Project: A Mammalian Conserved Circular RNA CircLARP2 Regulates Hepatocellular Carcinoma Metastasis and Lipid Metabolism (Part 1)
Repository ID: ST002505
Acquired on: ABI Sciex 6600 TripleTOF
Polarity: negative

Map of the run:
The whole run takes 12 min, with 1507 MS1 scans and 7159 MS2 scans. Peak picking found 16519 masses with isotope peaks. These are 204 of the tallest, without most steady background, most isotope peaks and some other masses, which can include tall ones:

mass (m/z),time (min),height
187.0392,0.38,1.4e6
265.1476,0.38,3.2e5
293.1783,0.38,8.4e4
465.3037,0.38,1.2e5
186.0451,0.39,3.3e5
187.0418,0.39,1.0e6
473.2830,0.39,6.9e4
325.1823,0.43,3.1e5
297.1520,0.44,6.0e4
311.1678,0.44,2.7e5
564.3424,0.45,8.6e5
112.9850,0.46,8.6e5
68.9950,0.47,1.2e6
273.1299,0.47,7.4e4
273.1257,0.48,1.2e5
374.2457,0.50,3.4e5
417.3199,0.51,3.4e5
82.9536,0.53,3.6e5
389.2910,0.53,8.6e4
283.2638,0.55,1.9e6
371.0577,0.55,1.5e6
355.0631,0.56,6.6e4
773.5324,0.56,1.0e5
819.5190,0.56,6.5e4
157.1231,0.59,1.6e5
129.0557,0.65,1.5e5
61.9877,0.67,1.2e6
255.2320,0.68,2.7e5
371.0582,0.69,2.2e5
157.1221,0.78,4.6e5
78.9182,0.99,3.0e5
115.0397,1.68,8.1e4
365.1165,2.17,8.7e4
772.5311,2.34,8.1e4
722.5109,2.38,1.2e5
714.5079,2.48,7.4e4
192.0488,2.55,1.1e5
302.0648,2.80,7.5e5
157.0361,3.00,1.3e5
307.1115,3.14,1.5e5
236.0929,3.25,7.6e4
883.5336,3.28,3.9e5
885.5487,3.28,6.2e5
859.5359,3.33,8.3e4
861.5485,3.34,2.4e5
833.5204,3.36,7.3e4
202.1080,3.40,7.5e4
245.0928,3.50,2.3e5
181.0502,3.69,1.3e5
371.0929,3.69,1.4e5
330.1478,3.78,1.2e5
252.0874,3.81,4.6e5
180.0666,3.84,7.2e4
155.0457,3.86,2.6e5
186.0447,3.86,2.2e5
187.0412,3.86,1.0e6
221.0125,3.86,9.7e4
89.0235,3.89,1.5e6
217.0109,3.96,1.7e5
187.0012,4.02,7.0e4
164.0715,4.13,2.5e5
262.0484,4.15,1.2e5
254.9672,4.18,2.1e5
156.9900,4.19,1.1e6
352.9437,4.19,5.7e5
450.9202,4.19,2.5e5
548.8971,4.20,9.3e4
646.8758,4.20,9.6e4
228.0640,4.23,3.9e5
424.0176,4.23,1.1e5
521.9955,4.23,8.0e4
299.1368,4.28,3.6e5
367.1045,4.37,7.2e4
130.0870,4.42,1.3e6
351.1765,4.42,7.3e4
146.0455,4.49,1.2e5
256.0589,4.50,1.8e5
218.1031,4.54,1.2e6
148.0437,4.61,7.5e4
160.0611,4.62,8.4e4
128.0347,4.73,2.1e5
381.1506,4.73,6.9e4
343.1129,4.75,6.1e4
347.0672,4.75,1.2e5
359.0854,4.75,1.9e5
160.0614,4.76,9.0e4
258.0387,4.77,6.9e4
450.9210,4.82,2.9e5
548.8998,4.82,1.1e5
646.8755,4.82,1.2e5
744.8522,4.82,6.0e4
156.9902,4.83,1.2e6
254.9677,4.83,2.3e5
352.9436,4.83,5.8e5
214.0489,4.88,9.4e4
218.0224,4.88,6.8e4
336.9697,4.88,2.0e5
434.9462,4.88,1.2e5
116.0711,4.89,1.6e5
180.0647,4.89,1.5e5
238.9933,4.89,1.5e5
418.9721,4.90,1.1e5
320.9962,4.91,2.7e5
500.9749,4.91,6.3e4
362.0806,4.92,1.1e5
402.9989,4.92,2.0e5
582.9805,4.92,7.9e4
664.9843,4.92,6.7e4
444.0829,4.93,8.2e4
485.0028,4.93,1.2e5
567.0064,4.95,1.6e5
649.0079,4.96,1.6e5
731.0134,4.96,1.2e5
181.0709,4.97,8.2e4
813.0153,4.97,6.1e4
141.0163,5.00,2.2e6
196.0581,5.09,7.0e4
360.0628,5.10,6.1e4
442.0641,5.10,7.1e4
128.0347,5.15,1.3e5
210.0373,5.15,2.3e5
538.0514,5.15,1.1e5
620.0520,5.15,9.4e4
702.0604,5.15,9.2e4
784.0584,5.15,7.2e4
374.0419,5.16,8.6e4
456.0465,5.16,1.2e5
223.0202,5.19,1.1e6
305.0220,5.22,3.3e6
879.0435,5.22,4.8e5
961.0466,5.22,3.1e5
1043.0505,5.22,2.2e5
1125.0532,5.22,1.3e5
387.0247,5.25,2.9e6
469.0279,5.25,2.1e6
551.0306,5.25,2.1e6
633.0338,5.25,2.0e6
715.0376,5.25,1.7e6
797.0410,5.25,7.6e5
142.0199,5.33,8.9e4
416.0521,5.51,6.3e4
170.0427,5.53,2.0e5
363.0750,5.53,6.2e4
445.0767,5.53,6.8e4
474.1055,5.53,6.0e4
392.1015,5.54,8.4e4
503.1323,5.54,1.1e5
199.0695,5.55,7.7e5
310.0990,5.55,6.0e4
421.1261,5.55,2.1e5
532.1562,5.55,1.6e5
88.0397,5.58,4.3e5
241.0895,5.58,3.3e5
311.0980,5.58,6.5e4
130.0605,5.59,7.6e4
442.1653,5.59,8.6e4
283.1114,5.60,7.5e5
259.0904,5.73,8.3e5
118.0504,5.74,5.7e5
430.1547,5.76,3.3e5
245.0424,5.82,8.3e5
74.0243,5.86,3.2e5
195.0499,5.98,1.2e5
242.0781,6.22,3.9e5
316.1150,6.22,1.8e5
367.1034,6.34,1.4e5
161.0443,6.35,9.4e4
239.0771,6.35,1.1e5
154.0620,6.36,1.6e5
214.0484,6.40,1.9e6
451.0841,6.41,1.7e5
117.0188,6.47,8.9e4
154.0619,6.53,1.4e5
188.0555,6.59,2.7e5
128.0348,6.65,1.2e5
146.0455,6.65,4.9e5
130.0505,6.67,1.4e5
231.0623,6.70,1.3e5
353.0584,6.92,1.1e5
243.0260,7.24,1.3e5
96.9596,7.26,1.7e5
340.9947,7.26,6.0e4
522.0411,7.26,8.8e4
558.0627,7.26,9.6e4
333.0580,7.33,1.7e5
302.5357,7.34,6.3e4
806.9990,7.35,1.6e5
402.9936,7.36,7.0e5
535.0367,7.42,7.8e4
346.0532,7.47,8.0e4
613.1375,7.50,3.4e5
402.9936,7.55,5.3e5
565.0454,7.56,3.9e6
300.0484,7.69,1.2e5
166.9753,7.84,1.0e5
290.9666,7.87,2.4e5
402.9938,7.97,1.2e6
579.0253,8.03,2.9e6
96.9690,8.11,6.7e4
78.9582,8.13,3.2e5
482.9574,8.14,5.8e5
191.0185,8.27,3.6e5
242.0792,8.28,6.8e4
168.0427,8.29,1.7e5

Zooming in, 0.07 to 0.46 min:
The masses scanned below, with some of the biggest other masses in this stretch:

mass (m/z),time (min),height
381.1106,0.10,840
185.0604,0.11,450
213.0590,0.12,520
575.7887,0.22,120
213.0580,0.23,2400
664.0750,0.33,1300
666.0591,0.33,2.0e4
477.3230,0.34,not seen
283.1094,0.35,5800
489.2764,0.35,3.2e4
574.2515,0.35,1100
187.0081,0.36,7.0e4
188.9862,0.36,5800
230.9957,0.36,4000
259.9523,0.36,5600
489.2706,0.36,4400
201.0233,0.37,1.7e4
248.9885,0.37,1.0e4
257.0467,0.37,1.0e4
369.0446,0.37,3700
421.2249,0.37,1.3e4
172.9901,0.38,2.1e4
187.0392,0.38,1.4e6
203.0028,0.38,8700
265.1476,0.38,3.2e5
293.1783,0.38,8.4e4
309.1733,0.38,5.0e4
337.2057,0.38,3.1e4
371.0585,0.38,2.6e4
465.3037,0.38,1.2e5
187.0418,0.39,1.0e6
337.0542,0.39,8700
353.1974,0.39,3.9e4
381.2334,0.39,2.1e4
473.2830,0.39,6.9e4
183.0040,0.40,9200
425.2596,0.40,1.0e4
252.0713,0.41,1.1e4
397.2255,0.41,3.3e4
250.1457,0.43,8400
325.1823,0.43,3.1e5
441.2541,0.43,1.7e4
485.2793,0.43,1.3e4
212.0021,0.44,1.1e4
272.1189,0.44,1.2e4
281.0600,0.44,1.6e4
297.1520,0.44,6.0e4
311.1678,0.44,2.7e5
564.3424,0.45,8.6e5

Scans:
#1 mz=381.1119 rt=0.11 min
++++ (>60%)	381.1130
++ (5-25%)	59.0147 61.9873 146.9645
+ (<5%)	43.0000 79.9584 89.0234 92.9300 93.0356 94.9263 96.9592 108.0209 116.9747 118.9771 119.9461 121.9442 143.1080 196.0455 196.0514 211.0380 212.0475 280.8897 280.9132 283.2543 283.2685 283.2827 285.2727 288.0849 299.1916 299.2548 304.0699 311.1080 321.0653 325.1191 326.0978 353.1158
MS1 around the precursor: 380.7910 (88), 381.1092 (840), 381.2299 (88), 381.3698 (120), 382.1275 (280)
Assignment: Losses from the precursor: CO to 353.1158. Small ions: 89.0234 C3H5O3-, 59.0147 C2H3O2-. Formula: undetermined. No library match.

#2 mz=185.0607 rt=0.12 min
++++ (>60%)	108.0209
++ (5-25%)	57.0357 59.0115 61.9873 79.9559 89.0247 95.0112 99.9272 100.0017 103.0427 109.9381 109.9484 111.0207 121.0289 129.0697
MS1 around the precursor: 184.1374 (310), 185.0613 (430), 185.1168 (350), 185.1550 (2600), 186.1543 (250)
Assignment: Likely formula C12H10O2 ([M-H]-, ion C12H9O2-).
Candidates for C12H10O2 [M-H]-, with the chance of each: 4-Phenoxyphenol, Oc1ccc(Oc2ccccc2)cc1, p=49% | 2-phenoxyphenol, Oc1ccccc1Oc1ccccc1, p=3% | other, p=48%
Peak assignments: 121.0289 = C7H5O2- loss of C5H4 | 129.0697 = C10H9- loss of C2O2

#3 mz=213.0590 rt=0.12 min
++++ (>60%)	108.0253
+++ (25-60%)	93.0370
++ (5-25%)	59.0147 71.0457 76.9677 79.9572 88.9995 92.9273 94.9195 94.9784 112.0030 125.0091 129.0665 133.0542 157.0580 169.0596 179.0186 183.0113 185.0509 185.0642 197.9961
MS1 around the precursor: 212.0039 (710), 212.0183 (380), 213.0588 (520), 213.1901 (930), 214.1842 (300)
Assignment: Small ions: 59.0147 C2H3O2-. Tentative formulas, best first: C10H13O3S- 0.43. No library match. The spectrum may be mixed.

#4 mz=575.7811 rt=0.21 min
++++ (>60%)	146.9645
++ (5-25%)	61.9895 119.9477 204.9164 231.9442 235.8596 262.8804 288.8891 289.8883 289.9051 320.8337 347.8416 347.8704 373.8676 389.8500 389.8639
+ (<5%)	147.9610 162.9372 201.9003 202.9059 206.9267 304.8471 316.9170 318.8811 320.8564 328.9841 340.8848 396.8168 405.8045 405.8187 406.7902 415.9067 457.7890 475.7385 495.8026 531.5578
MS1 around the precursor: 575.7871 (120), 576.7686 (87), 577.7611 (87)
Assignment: Likely inorganic or metal-containing ion.

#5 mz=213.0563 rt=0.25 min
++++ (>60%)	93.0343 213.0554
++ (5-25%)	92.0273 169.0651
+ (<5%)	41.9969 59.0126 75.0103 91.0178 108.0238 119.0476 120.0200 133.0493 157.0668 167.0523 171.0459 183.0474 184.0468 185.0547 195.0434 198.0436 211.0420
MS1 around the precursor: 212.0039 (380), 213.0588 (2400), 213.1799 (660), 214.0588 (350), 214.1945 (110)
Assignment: The ion is C13H9O3-.
Peak assignments: 93.0343 = C6H5O- | 169.0651 = C12H9O- loss of CO2 | 171.0459 = C11H7O2- loss of C2H2O | 195.0434 = C13H7O2- loss of H2O | 213.0554 = C13H9O3- precursor

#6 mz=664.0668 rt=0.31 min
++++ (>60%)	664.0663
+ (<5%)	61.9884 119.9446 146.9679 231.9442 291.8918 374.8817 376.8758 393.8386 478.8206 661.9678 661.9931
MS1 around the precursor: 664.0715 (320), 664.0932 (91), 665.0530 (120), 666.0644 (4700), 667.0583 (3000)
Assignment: Likely inorganic or metal-containing ion.

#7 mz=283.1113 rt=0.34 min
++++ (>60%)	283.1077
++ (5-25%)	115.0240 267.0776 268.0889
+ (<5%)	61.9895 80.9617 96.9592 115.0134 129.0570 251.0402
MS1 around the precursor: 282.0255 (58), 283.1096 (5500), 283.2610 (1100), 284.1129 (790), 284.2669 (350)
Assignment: Tentative composition C16H15N2O3-. This scan alone may not settle the call.

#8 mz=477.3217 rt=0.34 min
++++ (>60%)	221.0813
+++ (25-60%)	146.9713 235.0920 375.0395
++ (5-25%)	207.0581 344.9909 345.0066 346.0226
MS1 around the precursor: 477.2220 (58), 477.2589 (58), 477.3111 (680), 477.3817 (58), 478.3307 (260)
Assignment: Tentative composition C28H45O6-. Much of the strong signal is not assigned to this ion.

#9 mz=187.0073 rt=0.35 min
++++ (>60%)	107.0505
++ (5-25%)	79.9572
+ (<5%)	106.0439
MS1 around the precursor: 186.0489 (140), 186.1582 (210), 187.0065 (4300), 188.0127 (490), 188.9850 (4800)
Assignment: Likely p-Cresol sulfate, Cc1ccc(OS(=O)(=O)O)cc1 (C7H8O4S, [M-H]-).
Candidates for C7H8O4S [M-H]-, with the chance of each: p-Cresol sulfate, Cc1ccc(OS(=O)(=O)O)cc1, p=73% | o-cresol sulfate, Cc1ccccc1OS(=O)(=O)O, p=5% | other, p=22%
Peak assignments: 107.0505 = C7H7O- from *Oc1ccc(C)cc1

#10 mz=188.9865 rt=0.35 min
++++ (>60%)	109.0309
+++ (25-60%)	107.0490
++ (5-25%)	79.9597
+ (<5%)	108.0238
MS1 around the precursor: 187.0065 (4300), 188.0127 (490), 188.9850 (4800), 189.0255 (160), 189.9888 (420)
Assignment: The ion is C6H5O5S-. This scan alone may not settle the call.

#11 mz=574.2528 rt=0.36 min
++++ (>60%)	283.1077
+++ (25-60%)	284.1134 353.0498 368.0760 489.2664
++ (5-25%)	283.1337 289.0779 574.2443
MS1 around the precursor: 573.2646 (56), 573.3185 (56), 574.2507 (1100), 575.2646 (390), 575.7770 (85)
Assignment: Tentative formulas, best first: C30H41NO8P- 0.08. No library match.

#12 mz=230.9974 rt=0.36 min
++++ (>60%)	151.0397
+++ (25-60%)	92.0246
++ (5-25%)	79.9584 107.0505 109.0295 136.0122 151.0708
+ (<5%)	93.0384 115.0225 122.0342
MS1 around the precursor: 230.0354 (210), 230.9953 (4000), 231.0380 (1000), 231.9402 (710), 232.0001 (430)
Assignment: Likely formula C8H8O6S ([M-H]-, ion C8H7O6S-).
Candidates for C8H8O6S [M-H]-, with the chance of each: methyl-4-hydroxybenzoate O-sulfate, COC(=O)c1ccc(OS(=O)(=O)O)cc1, p=49% | Vanillin-4-sulfate, COc1cc(C=O)ccc1OS(=O)(=O)O, p=4% | COC(=O)c1cccc(OS(=O)(=O)O)c1 (in silico), p=3% | other, p=44%
Peak assignments: 107.0505 = C7H7O- | 109.0295 = C6H5O2- | 115.0225 = C5H7OS- | 151.0397 = C8H7O3- loss of SO3

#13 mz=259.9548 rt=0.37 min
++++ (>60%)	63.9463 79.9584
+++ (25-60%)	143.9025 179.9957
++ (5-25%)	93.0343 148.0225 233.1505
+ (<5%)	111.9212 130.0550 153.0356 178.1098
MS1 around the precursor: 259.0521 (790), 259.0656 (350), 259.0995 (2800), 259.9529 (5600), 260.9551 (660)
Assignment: Likely inorganic or metal-containing ion.

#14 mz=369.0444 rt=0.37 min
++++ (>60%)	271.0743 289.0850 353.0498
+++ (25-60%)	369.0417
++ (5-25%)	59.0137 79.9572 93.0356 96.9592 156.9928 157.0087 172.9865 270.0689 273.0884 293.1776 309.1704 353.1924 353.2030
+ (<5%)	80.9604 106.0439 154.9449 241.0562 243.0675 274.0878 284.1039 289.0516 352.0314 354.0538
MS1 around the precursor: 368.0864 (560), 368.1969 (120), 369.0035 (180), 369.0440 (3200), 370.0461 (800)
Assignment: Tentative composition C19H13O6S-.
Peak assignments: 59.0137 = C2H3O2- | 93.0356 = C6H5O- | 96.9592 = HO4S- | 271.0743 = C19H11O2- loss of H2O4S | 289.0850 = C19H13O3- loss of SO3 | 369.0417 = C19H13O6S- precursor

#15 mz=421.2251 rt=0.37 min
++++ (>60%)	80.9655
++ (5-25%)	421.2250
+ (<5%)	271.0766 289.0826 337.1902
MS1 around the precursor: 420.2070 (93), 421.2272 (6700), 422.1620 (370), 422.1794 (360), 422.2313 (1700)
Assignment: [M-H]- of C20H38O7S; best candidate, uncertain: Docusate, CCCCC(CC)COC(=O)CC(C(=O)OCC(CC)CCCC)S(=O)(=O)O.
Candidates for C20H38O7S [M-H]-, with the chance of each: Docusate, CCCCC(CC)COC(=O)CC(C(=O)OCC(CC)CCCC)S(=O)(=O)O, p=61% | 1,4-dioctoxy-1,4-dioxobutane-2-sulfonic acid, CCCCCCCCOC(=O)CC(C(=O)OCCCCCCCC)S(=O)(=O)O, p=6% | 1,4-di(octan-3-yloxy)-1,4-dioxobutane-2-sulfonic acid, CCCCCC(CC)OC(=O)CC(C(=O)OC(CC)CCCCC)S(=O)(=O)O, p=3% | other, p=30%
Peak assignments: 80.9655 = HO3S- | 421.2250 = C20H37O7S- precursor

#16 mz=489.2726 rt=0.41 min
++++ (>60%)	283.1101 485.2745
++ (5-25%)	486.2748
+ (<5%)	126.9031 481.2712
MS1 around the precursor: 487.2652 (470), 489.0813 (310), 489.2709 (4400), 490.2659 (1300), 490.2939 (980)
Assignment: Likely formula C28H43O5P ([M-H]-, ion C28H42O5P-). This scan alone may not settle the call.
Peak assignments: 283.1101 = C14H20O4P-

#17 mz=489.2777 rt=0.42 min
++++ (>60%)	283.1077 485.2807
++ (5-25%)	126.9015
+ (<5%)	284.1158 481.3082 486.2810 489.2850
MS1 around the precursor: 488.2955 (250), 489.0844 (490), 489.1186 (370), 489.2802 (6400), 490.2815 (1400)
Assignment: Likely formula C28H43O5P ([M-H]-, ion C28H42O5P-). This scan alone may not settle the call.
Peak assignments: 283.1077 = C14H20O4P-

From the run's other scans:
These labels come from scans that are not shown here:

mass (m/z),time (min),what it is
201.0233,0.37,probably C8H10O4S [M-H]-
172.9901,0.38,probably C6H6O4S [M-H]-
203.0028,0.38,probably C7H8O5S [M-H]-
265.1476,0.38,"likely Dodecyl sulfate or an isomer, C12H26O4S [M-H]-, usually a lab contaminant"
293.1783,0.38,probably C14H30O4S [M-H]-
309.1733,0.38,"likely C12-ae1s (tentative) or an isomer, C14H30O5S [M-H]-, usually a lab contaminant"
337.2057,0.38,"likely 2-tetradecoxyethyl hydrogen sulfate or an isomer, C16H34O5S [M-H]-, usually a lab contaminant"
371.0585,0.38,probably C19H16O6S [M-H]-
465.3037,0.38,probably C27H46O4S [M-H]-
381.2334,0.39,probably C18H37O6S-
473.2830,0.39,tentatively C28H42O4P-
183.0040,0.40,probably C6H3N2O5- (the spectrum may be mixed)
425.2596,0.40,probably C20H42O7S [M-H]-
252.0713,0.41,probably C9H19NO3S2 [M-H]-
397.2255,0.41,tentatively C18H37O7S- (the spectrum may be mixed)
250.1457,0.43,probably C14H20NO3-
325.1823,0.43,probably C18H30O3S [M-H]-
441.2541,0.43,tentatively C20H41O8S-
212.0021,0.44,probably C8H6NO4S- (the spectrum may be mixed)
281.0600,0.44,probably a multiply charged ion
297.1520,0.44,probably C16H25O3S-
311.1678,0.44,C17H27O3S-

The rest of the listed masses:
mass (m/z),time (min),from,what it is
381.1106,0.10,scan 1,unknown
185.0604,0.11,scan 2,probably C12H10O2 [M-H]-
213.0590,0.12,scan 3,unknown
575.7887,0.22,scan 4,probably an inorganic or metal-containing ion
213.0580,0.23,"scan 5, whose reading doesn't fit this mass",unknown
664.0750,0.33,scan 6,probably an inorganic or metal-containing ion
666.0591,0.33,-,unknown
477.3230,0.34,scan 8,"tentatively C28H45O6- (the spectrum may be mixed) (not in the survey scan, so doubtful)"
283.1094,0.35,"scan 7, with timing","C16H15N2O3-, probably an in-source fragment of the molecule that gives 489.2764 (C28H43O5P)"
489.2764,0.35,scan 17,probably C28H43O5P [M-H]-
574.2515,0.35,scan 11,unknown
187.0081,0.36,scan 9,"likely p-Cresol sulfate, C7H8O4S [M-H]-"
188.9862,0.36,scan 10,probably C6H5O5S-
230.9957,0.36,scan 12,probably C8H8O6S [M-H]-
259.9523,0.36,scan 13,probably an inorganic or metal-containing ion
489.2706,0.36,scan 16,probably C28H43O5P [M-H]-
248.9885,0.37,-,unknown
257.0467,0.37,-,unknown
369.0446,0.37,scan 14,tentatively C19H13O6S-
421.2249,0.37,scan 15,"tentatively Docusate, C20H38O7S [M-H]-, usually a lab contaminant"
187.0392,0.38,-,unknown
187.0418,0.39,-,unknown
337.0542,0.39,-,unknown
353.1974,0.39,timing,probably [M+CH3COO]- of the molecule that gives 293.1783 (C14H30O4S)
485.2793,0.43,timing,probably [M+CH3COO]- of the molecule that gives 425.2596 (C20H42O7S)
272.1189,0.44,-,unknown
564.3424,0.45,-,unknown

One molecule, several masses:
- At 0.35 min, 2 masses probably come from one molecule, C28H43O5P: 489.2764 [M-H]- and 283.1094 fragment.
- At 0.38 min, 2 masses probably come from one molecule, C14H30O4S: 293.1783 [M-H]- and 353.1974 [M+CH3COO]-.
- At 0.40 min, 2 masses probably come from one molecule, C20H42O7S: 425.2596 [M-H]- and 485.2793 [M+CH3COO]-.